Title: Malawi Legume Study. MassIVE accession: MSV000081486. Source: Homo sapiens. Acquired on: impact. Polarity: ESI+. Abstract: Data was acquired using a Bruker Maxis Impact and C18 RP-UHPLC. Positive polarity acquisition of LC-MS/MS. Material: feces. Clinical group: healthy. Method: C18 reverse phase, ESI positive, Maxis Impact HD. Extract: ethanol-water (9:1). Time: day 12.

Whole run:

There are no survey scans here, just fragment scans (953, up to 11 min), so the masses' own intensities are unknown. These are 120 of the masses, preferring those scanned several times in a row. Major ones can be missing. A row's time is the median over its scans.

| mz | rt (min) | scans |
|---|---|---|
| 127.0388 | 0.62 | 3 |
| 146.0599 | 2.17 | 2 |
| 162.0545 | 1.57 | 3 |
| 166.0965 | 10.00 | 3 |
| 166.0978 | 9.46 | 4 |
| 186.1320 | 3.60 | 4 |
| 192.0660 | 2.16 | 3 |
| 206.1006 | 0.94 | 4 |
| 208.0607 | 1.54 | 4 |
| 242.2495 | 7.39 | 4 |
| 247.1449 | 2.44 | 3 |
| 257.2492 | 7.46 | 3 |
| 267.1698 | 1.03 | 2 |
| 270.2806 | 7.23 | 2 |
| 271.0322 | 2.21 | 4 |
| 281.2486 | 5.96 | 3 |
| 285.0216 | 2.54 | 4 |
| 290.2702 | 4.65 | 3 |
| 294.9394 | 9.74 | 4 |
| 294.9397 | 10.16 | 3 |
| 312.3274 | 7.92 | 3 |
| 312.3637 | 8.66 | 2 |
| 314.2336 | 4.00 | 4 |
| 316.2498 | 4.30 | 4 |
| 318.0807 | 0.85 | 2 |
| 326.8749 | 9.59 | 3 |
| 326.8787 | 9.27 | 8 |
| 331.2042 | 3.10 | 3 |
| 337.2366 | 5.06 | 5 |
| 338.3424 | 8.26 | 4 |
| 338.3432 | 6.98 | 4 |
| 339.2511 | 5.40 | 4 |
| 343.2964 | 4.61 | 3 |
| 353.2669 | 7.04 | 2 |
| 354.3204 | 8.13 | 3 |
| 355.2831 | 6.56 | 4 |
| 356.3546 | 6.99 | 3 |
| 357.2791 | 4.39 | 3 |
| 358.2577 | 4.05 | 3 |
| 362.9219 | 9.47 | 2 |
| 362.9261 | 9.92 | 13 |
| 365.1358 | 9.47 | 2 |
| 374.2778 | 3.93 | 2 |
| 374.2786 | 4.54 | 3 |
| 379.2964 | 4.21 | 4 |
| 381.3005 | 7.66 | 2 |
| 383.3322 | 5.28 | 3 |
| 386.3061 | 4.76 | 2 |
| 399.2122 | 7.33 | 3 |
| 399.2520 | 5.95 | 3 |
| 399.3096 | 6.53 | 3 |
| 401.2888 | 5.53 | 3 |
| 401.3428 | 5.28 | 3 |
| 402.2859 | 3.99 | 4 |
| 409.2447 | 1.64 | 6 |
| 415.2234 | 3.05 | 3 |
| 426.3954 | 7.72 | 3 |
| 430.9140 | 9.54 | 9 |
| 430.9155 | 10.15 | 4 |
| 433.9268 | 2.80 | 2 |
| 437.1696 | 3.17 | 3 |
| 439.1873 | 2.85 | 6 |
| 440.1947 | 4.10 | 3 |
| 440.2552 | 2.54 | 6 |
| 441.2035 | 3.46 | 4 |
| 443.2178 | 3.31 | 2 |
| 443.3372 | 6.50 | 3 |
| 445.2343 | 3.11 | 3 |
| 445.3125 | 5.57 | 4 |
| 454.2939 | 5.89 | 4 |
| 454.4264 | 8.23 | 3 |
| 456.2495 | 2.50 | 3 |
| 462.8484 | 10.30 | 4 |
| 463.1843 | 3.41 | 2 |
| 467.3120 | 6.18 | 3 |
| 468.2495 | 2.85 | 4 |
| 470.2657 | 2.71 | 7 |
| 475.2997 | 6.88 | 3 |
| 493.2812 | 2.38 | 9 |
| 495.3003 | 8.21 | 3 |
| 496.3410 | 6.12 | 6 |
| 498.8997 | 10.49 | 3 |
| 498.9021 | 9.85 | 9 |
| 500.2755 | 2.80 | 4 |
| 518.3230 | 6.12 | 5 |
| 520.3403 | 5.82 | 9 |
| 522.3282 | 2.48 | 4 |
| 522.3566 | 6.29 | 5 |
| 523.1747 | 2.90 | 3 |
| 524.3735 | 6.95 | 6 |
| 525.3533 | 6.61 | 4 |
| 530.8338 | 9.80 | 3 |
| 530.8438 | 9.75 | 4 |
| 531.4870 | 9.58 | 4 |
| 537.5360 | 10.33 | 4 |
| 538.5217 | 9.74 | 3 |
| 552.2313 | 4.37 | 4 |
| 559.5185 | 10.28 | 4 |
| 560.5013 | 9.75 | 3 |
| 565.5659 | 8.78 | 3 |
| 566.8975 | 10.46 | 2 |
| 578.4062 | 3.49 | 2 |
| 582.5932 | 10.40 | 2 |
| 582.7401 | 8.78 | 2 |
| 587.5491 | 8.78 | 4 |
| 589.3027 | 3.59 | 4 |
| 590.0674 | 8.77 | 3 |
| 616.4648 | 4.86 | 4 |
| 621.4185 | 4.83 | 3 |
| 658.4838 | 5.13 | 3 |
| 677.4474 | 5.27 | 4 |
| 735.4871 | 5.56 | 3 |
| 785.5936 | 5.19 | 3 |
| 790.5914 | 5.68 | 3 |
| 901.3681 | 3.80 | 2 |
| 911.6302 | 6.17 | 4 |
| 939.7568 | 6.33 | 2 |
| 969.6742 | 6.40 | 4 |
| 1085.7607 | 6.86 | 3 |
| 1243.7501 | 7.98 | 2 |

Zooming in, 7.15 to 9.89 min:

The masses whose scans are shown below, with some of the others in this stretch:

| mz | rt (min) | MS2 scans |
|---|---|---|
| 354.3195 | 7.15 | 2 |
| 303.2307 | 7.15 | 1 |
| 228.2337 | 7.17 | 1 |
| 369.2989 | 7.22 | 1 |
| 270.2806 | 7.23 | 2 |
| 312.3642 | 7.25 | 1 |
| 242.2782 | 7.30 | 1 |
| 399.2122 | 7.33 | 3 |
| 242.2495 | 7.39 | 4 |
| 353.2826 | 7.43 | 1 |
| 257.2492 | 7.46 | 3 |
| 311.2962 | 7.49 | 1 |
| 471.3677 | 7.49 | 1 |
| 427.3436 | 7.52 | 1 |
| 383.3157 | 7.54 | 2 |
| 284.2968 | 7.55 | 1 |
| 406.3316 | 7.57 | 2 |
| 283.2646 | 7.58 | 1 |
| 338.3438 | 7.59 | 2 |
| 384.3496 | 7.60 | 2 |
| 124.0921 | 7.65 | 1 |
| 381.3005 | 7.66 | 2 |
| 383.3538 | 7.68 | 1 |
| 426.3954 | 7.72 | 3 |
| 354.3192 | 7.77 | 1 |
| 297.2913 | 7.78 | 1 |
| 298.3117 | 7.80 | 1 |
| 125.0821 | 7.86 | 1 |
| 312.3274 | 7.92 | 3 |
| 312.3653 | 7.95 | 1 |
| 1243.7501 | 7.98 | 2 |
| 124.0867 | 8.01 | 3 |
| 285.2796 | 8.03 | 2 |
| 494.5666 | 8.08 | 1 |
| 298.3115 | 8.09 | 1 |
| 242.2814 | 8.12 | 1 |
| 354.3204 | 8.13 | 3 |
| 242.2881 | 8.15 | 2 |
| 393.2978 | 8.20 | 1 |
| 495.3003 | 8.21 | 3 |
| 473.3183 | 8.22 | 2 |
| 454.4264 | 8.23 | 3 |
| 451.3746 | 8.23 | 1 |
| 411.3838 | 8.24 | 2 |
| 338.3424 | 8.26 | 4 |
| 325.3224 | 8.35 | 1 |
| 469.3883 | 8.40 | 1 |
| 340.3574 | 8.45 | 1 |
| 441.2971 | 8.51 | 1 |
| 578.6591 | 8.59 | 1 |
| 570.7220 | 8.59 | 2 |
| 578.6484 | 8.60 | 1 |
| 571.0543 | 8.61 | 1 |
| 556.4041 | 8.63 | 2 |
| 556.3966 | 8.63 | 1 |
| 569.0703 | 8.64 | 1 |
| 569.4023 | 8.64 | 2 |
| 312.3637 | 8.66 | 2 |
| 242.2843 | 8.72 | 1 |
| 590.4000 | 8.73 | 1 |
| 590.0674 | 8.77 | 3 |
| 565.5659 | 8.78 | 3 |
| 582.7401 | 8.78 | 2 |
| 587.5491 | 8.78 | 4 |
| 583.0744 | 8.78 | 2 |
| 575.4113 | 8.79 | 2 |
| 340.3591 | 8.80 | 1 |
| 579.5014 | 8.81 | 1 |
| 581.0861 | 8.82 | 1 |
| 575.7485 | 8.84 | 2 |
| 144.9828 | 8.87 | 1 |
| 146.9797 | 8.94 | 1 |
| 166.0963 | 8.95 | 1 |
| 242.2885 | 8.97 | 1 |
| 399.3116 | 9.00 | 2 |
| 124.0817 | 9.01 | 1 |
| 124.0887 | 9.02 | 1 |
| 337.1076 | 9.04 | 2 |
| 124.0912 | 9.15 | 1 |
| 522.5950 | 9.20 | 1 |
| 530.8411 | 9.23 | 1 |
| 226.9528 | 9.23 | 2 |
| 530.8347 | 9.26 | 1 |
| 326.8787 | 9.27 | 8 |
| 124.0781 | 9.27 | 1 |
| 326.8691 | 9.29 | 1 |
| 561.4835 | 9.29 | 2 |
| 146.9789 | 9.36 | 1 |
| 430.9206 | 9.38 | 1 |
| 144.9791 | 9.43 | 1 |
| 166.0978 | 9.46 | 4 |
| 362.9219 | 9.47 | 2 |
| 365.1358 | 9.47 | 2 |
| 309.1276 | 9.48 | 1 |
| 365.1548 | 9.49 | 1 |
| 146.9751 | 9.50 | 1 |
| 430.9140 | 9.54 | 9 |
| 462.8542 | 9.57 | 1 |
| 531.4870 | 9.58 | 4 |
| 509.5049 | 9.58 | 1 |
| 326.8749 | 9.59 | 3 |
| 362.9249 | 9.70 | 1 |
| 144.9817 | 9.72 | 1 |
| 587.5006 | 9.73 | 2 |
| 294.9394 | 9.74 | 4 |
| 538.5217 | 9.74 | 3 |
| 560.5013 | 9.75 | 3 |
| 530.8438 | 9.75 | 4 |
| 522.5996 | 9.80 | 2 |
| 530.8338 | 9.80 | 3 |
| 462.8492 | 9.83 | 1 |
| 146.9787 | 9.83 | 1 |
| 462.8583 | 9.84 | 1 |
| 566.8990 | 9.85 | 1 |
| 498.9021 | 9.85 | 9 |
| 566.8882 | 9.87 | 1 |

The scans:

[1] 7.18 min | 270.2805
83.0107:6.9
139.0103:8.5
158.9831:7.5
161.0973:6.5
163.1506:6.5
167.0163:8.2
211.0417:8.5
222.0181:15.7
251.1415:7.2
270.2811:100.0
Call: Tentative composition C17H36NO+. This scan alone may not settle the call.

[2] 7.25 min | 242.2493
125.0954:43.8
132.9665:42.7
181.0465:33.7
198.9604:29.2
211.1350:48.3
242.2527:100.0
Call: Tentative composition C15H32NO+. This scan alone may not settle the call.

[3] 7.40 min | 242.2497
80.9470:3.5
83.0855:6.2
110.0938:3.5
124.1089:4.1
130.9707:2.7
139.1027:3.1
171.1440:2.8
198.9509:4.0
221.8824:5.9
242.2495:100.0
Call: Tentative composition C15H32NO+. This scan alone may not settle the call.

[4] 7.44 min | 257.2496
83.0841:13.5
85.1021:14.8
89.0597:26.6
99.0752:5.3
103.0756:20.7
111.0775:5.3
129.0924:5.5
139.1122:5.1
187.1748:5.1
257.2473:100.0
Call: Ion C16H33O2+, likely [M+H]+ of C16H32O2; structure open. Estimated probability 0.84. Likely class: Fatty Acyls.
Peak formulas, by exact mass:
  85.1021 = C6H13+
  103.0756 = C5H11O2+
  139.1122 = C9H15O+
  257.2473 = precursor

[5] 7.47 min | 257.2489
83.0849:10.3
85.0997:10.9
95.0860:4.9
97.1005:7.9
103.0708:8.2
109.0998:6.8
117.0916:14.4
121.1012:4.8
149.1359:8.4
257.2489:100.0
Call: Composition C16H33O2+; not identified further.

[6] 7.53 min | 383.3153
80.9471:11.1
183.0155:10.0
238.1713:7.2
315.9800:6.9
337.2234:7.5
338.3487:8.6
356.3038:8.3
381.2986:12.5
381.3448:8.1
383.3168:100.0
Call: Tentative composition C23H43O4+. This scan alone may not settle the call.

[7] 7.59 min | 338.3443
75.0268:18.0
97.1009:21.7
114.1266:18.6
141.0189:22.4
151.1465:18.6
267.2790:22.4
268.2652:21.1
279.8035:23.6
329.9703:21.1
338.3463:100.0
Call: Tentative composition C22H44NO+. This scan alone may not settle the call.

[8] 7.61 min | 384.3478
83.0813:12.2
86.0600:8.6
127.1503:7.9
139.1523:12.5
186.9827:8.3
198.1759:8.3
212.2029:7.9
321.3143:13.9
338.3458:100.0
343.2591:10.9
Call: Composition C23H46NO3+; not identified further.

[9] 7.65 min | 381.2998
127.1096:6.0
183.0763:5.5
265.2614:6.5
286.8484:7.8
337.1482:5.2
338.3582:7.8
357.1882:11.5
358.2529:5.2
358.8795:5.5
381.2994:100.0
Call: Tentative composition C23H41O4+. This scan alone may not settle the call.

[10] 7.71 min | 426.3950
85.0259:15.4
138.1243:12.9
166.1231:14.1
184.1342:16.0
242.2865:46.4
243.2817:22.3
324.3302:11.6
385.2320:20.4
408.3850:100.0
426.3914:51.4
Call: Ion C26H52NO3+, likely [M+H]+ of C26H51NO3; structure open.

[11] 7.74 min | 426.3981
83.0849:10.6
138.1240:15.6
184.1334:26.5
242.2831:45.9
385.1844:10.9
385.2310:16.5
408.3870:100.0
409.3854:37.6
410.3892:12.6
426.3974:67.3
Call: Composition C26H52NO3+; not identified further. This scan alone may not settle the call. Estimated probability 0.96.
Peak formulas, by exact mass:
  83.0849 = C6H11+
  184.1334 = C10H18NO2+
  242.2831 = C16H36N+
  408.3870 = C26H50NO2+
  426.3974 = precursor

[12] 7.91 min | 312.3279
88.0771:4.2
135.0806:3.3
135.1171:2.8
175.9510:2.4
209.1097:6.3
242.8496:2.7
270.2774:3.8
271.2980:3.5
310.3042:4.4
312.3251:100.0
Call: Tentative composition C20H42NO+. This scan alone may not settle the call.

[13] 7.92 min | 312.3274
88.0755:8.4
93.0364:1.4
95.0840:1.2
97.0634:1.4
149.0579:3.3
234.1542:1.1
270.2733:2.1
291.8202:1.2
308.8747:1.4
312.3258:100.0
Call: Composition C20H42NO+; not identified further. This scan alone may not settle the call.

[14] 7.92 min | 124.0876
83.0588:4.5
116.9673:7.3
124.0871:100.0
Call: Tentative composition C6H10N3+. This scan alone may not settle the call.

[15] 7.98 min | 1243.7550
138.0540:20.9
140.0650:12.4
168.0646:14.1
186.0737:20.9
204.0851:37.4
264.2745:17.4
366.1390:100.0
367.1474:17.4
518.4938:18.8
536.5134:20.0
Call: Tentative composition C60H111N2O24+. Estimated probability 0.62. Likely class: Sphingolipids.
Ranked candidates for C60H110N2O24 [M+H]+:
  0.29 GA1 t18:0/16:1, CCCCCCCCCC=CCCCCC(=O)NC(COC1OC(CO)C(OC2OC(CO)C(OC3OC(CO)C(O)C(OC4OC(CO)C(O)C(O)C4O)C3NC(C)=O)C(O)C2O)C(O)C1O)C(O)C(O)CCCCCCCCCCCCCC
  0.22 Gb4Cer t18:0/16:1, CCCCCCCCCC=CCCCCC(=O)NC(COC1OC(CO)C(OC2OC(CO)C(OC3OC(CO)C(O)C(OC4OC(CO)C(O)C(O)C4NC(C)=O)C3O)C(O)C2O)C(O)C1O)C(O)C(O)CCCCCCCCCCCCCC
  0.04 iGb4Cer t18:0/16:1, CCCCCCC=CCCCCCCCC(=O)NC(COC1OC(CO)C(OC2OC(CO)C(O)C(OC3OC(CO)C(O)C(OC4OC(CO)C(O)C(O)C4NC(C)=O)C3O)C2O)C(O)C1O)C(O)C(O)CCCCCCCCCCCCCC
  0.45 none of these
Peak formulas, by exact mass:
  138.0540 = C7H8NO2+
  168.0646 = C8H10NO3+
  366.1390 = C14H24NO10+
  518.4938 = C34H64NO2+

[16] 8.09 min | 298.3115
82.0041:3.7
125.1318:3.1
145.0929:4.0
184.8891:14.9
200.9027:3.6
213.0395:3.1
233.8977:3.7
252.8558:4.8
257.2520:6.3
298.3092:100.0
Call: Tentative composition C19H40NO+.

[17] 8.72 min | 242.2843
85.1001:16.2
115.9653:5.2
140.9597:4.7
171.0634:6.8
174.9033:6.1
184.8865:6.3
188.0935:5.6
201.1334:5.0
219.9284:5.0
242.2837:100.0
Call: Composition C16H36N+; not identified further.

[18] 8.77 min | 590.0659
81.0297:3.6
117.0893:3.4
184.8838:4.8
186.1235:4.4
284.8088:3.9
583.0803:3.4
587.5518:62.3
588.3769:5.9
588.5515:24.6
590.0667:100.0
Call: Reads as inorganic or metal-containing ion. Estimated probability 0.80.

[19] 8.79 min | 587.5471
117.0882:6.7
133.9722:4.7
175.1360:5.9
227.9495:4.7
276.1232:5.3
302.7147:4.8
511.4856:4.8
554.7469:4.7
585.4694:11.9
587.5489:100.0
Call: Tentative composition C36H72N2NaO2+. Another ion of the same compound would help confirm this.

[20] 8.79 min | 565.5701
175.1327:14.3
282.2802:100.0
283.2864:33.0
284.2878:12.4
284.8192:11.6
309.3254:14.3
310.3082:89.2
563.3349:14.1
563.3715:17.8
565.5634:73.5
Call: Likely N-[2-(hexadecanoylamino)ethyl]octadecanamide, CCCCCCCCCCCCCCCCCC(=O)NCCNC(=O)CCCCCCCCCCCCCCC or a close isomer (C36H72N2O2, [M+H]+). Estimated probability 0.74. Likely class: Fatty Acyls. This scan alone may not settle the call.
Peak formulas, by exact mass:
  282.2802 = C18H36NO+
  309.3254 = C20H41N2+
  310.3082 = C20H40NO+
  565.5634 = precursor

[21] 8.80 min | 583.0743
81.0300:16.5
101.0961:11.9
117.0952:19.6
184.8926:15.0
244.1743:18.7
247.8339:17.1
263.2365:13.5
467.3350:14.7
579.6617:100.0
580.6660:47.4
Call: Reads as inorganic or metal-containing ion. This scan alone may not settle the call. Estimated probability 0.74.

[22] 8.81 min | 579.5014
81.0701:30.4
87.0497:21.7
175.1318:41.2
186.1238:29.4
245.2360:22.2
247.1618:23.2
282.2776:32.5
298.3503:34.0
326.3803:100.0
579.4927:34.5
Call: Tentative composition C36H67O5+. This scan alone may not settle the call.

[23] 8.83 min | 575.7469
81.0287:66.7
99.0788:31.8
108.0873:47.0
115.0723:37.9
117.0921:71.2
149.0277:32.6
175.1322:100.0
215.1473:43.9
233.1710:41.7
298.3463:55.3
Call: Small ions: 117.0921 C6H13O2+. Formula: undetermined. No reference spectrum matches.

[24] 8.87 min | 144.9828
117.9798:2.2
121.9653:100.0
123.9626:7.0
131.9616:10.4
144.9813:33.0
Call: Reads as inorganic or metal-containing ion. Estimated probability 0.80.

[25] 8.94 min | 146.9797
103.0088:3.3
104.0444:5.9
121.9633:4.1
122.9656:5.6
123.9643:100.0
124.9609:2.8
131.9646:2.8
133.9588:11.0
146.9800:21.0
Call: Reads as inorganic or metal-containing ion. Estimated probability 0.80.

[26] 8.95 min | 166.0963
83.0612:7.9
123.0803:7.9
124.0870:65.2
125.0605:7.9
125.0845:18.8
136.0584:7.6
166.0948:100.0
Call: Small ions: 83.0612 C4H7N2+. Formula: undetermined. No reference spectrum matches.

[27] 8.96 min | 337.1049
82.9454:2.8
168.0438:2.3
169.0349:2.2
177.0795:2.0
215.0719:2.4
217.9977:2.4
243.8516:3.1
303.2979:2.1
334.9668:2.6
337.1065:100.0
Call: Tentative composition C18H18NaO5+. This scan alone may not settle the call.

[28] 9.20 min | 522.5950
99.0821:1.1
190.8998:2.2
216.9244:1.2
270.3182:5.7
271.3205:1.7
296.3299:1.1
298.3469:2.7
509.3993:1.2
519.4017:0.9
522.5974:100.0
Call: Tentative composition C36H76N+.

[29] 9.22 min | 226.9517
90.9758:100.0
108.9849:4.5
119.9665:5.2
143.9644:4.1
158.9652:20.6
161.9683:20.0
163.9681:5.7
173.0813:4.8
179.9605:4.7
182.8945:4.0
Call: Reads as salt cluster ion. Estimated probability 0.80.

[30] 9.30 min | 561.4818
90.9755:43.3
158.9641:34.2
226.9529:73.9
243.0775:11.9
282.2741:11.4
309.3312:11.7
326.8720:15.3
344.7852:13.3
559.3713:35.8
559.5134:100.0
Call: Composition C34H66NaO4+; not identified further. Another ion of the same compound would help confirm this. Much of the strong signal is not assigned to this ion.

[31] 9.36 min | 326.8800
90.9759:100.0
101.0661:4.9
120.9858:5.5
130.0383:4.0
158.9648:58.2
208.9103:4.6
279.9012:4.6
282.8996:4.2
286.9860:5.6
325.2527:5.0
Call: Reads as inorganic or metal-containing ion. Estimated probability 0.80.

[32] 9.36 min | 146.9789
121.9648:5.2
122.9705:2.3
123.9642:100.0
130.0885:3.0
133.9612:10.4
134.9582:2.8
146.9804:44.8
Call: Reads as inorganic or metal-containing ion. Estimated probability 0.80.

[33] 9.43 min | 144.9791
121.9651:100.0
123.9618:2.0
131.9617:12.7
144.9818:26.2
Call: Reads as inorganic or metal-containing ion. Estimated probability 0.80.

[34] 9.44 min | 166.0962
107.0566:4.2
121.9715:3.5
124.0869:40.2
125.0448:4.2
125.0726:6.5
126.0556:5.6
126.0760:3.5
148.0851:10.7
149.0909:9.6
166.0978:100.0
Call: Composition C8H12N3O+; not identified further. This scan alone may not settle the call.

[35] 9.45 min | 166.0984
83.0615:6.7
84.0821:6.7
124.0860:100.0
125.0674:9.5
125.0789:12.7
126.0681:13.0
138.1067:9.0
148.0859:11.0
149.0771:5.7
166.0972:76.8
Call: Ion C8H12N3O+, likely [M+H]+ of C8H11N3O; structure open. Estimated probability 0.87.
Ranked candidates for C8H11N3O [M+H]+:
  0.09 N-(2,5-dimethylpyrimidin-4-yl)acetamide, CC(=O)Nc1nc(C)ncc1C (in silico)
  0.04 CC(=O)Nc1cnc(C)nc1C (in silico)
  0.04 CC(=O)Nc1nc(C)cnc1C (in silico)
  0.83 none of these
Peak formulas, by exact mass:
  83.0615 = C4H7N2+
  84.0821 = C5H10N+
  124.0860 = C6H10N3+
  148.0859 = C8H10N3+
  166.0972 = precursor

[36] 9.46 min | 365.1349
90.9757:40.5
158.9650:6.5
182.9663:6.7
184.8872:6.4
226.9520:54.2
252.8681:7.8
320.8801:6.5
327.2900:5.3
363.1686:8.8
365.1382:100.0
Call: Tentative composition C20H22NaO5+. This scan alone may not settle the call.

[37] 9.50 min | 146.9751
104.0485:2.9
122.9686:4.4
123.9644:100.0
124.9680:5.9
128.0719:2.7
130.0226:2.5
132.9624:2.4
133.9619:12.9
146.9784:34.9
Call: Reads as inorganic or metal-containing ion. Estimated probability 0.80.

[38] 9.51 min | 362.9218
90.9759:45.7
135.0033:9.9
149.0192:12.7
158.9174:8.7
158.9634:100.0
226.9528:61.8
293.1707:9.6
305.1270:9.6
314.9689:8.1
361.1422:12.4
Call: Reads as inorganic or metal-containing ion. Estimated probability 0.80.

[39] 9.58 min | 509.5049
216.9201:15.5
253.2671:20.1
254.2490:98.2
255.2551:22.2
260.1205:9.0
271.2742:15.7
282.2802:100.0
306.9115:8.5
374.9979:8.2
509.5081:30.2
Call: Ion C32H65N2O2+, likely [M+H]+ of C32H64N2O2; structure open. Estimated probability 0.87. Likely class: Fatty Acyls. This scan alone may not settle the call.
Ranked candidates for C32H64N2O2 [M+H]+:
  0.45 N-[2-(tetradecanoylamino)ethyl]hexadecanamide, CCCCCCCCCCCCCCCC(=O)NCCNC(=O)CCCCCCCCCCCCC
  0.55 none of these
Peak formulas, by exact mass:
  254.2490 = C16H32NO+
  271.2742 = C16H35N2O+
  282.2802 = C18H36NO+
  509.5081 = precursor

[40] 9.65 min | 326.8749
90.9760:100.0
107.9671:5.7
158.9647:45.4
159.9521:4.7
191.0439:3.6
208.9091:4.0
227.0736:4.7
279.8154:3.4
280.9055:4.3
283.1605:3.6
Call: Probably not a sample metabolite as such: salt cluster ion, C2H6O6Cl2Na4K+. This scan alone may not settle the call. Estimated probability 0.92.

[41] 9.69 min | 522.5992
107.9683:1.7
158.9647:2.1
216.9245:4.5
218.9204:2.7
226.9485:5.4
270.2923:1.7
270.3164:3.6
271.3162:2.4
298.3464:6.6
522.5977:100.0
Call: Tentative composition C36H76N+.

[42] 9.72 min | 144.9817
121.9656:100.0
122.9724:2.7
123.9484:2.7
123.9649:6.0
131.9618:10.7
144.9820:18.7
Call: Reads as inorganic or metal-containing ion. Estimated probability 0.80.

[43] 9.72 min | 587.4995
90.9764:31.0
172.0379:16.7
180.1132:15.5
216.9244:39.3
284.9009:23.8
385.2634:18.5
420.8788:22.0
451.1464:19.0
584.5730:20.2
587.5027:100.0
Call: Tentative composition C38H67O4+. This scan alone may not settle the call.

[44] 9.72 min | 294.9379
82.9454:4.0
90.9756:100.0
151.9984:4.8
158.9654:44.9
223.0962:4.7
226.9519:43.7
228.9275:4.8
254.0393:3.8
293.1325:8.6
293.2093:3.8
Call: Reads as salt cluster ion. Estimated probability 0.80.

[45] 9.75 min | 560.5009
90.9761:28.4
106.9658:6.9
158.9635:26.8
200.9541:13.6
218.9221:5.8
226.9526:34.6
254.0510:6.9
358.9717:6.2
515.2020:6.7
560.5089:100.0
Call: Tentative composition C36H66NO3+. This scan alone may not settle the call.

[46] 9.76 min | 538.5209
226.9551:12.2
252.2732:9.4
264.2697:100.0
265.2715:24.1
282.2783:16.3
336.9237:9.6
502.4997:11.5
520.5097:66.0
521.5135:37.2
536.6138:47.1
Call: Level 3: Cer 18:1;O2/16:0 | C34H67NO3 | [M+H]+.
Peak formulas, by exact mass:
  264.2697 = C18H34N+
  282.2783 = C18H36NO+
  502.4997 = C34H64NO+
  520.5097 = C34H66NO2+

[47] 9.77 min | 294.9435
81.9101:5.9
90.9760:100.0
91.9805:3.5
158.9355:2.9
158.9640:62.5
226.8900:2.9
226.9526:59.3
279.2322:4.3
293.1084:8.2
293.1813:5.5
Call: Reads as inorganic or metal-containing ion. Estimated probability 0.80.

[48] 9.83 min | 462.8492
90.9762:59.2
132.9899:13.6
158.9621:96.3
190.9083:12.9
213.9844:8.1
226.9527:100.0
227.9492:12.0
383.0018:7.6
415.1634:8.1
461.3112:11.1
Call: Reads as inorganic or metal-containing ion. This scan alone may not settle the call. Estimated probability 0.61.

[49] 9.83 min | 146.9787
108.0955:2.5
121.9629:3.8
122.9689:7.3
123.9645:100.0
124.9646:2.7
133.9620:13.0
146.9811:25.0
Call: Reads as inorganic or metal-containing ion. Estimated probability 0.80.

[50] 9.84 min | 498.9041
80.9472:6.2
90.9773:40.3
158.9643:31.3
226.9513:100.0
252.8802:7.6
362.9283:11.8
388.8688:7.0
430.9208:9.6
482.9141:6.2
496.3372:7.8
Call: Reads as salt cluster ion. This scan alone may not settle the call. Estimated probability 0.60.

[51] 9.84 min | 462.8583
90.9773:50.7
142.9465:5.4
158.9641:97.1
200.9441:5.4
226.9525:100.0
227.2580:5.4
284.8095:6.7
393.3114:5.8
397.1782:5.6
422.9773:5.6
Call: Reads as inorganic or metal-containing ion. This scan alone may not settle the call. Estimated probability 0.65.

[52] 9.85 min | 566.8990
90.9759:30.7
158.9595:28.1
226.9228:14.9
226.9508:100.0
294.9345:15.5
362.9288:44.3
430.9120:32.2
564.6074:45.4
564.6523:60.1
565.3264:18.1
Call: Reads as inorganic or metal-containing ion. This scan alone may not settle the call. Estimated probability 0.72.

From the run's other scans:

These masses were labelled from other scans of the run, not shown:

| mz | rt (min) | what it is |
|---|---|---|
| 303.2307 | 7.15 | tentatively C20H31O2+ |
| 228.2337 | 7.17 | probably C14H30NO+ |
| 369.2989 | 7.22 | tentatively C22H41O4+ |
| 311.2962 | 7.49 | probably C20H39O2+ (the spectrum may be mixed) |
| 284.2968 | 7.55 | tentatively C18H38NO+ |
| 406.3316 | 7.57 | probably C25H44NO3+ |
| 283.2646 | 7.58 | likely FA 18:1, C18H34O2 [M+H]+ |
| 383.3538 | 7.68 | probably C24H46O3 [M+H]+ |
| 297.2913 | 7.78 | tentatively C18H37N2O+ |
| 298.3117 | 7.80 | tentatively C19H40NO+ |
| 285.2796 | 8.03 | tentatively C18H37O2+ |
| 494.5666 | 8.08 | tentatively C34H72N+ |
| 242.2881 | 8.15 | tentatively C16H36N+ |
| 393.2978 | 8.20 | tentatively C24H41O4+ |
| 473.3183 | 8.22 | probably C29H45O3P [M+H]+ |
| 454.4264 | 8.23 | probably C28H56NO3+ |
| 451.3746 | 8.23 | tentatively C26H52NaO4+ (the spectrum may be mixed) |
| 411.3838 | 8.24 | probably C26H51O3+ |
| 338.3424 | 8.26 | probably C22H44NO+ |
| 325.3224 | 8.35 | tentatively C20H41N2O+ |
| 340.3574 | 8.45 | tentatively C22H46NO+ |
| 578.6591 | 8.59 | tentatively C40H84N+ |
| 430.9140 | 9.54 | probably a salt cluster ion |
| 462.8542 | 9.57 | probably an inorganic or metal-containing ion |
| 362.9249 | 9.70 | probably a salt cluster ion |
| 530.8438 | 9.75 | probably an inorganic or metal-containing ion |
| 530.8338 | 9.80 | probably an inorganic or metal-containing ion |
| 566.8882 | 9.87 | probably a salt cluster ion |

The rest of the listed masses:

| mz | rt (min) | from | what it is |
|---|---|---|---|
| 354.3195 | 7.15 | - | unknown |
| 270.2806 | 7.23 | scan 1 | tentatively C17H36NO+ |
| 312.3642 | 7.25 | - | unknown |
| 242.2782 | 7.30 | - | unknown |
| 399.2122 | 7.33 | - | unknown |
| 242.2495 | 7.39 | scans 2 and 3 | tentatively C15H32NO+ |
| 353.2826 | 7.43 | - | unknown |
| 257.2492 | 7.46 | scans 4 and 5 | probably C16H32O2 [M+H]+ |
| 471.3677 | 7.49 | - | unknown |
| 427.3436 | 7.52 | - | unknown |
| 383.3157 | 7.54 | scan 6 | tentatively C23H43O4+ |
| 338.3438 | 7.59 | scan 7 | tentatively C22H44NO+ |
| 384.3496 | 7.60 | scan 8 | probably C23H46NO3+ |
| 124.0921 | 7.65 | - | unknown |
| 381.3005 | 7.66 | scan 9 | tentatively C23H41O4+ |
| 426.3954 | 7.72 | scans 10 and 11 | probably C26H51NO3 [M+H]+ |
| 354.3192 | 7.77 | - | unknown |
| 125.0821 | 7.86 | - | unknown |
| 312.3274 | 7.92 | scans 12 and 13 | tentatively C20H42NO+ |
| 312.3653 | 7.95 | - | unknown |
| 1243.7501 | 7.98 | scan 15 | tentatively C60H111N2O24+ |
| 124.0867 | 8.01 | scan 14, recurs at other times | tentatively C6H10N3+ (perhaps background, or a peak's tail) |
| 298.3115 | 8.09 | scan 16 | tentatively C19H40NO+ |
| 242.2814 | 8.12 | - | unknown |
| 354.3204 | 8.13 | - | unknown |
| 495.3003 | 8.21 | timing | probably [M+Na]+ of the molecule that gives 473.3183 (C29H45O3P) |
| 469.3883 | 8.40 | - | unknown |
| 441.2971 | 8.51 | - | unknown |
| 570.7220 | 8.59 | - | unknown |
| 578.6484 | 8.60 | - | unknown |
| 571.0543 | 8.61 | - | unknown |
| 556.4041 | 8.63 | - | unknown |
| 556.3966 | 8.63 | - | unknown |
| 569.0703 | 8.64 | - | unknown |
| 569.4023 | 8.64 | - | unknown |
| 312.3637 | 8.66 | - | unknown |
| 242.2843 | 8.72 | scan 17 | probably C16H36N+ |
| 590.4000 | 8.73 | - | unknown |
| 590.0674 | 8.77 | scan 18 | probably an inorganic or metal-containing ion |
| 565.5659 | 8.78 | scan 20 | likely N-[2-(hexadecanoylamino)ethyl]octadecanamide or an isomer, C36H72N2O2 [M+H]+, usually a lab contaminant |
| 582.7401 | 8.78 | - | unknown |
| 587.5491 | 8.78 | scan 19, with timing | probably [M+Na]+ of the molecule that gives 565.5659 (likely N-[2-(hexadecanoylamino)ethyl]octadecanamide or an isomer), usually a lab contaminant |
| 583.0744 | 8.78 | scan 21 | probably an inorganic or metal-containing ion |
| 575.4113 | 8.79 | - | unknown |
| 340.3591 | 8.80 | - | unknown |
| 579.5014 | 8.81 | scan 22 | tentatively C36H67O5+ |
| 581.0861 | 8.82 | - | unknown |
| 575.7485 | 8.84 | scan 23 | unknown |
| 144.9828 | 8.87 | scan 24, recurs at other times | probably an inorganic or metal-containing ion (perhaps background, or a peak's tail) |
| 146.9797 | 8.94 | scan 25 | probably an inorganic or metal-containing ion |
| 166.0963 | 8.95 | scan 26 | unknown |
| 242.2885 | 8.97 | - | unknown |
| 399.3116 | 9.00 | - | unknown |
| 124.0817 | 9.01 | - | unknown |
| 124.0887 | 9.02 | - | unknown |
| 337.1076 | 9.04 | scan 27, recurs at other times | tentatively C18H18NaO5+ (perhaps background, or a peak's tail) |
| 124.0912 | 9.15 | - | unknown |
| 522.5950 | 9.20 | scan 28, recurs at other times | tentatively C36H76N+ (perhaps background, or a peak's tail) |
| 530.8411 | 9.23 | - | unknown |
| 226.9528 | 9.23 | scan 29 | probably a salt cluster ion |
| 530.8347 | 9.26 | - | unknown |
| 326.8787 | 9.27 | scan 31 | probably an inorganic or metal-containing ion |
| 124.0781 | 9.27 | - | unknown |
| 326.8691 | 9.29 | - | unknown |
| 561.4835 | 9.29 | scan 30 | probably C34H66NaO4+ (the spectrum may be mixed) |
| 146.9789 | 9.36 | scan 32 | probably an inorganic or metal-containing ion |
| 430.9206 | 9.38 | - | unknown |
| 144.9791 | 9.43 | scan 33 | probably an inorganic or metal-containing ion |
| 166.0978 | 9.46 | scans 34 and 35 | probably C8H11N3O [M+H]+ |
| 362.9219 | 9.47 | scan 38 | probably an inorganic or metal-containing ion |
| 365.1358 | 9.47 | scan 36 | tentatively C20H22NaO5+ |
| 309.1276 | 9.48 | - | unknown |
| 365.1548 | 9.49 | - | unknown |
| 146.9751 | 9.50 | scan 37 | probably an inorganic or metal-containing ion |
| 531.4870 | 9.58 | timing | probably [M+Na]+ of the molecule that gives 509.5049 (C32H64N2O2) |
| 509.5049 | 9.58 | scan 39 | probably C32H64N2O2 [M+H]+ |
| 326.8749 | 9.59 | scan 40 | probably a salt cluster ion |
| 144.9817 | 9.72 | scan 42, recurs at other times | probably an inorganic or metal-containing ion (perhaps background, or a peak's tail) |
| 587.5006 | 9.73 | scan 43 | tentatively C38H67O4+ |
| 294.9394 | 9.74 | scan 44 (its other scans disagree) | probably a salt cluster ion |
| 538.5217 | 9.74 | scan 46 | Cer 18:1;O2/16:0, C34H67NO3 [M+H]+ |
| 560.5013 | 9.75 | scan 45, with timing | tentatively C36H66NO3+, though it may just be [M+Na]+ of the molecule that gives 538.5217 (Cer 18:1;O2/16:0) |
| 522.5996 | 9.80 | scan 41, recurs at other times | tentatively C36H76N+ (perhaps background, or a peak's tail) |
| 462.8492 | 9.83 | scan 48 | probably an inorganic or metal-containing ion |
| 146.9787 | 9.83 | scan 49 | probably an inorganic or metal-containing ion |
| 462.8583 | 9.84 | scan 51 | probably an inorganic or metal-containing ion |
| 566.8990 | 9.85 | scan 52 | probably an inorganic or metal-containing ion |
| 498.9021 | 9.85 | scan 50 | probably a salt cluster ion |

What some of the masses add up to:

- At 8.22 min, 2 masses probably come from one molecule, C29H45O3P: 473.3183 [M+H]+ and 495.3003 [M+Na]+.
- At 8.78 min, 2 masses probably come from one molecule, likely N-[2-(hexadecanoylamino)ethyl]octadecanamide or an isomer (C36H72N2O2), usually a lab contaminant: 565.5659 [M+H]+ and 587.5491 [M+Na]+.
- At 9.58 min, 2 masses probably come from one molecule, C32H64N2O2: 509.5049 [M+H]+ and 531.4870 [M+Na]+.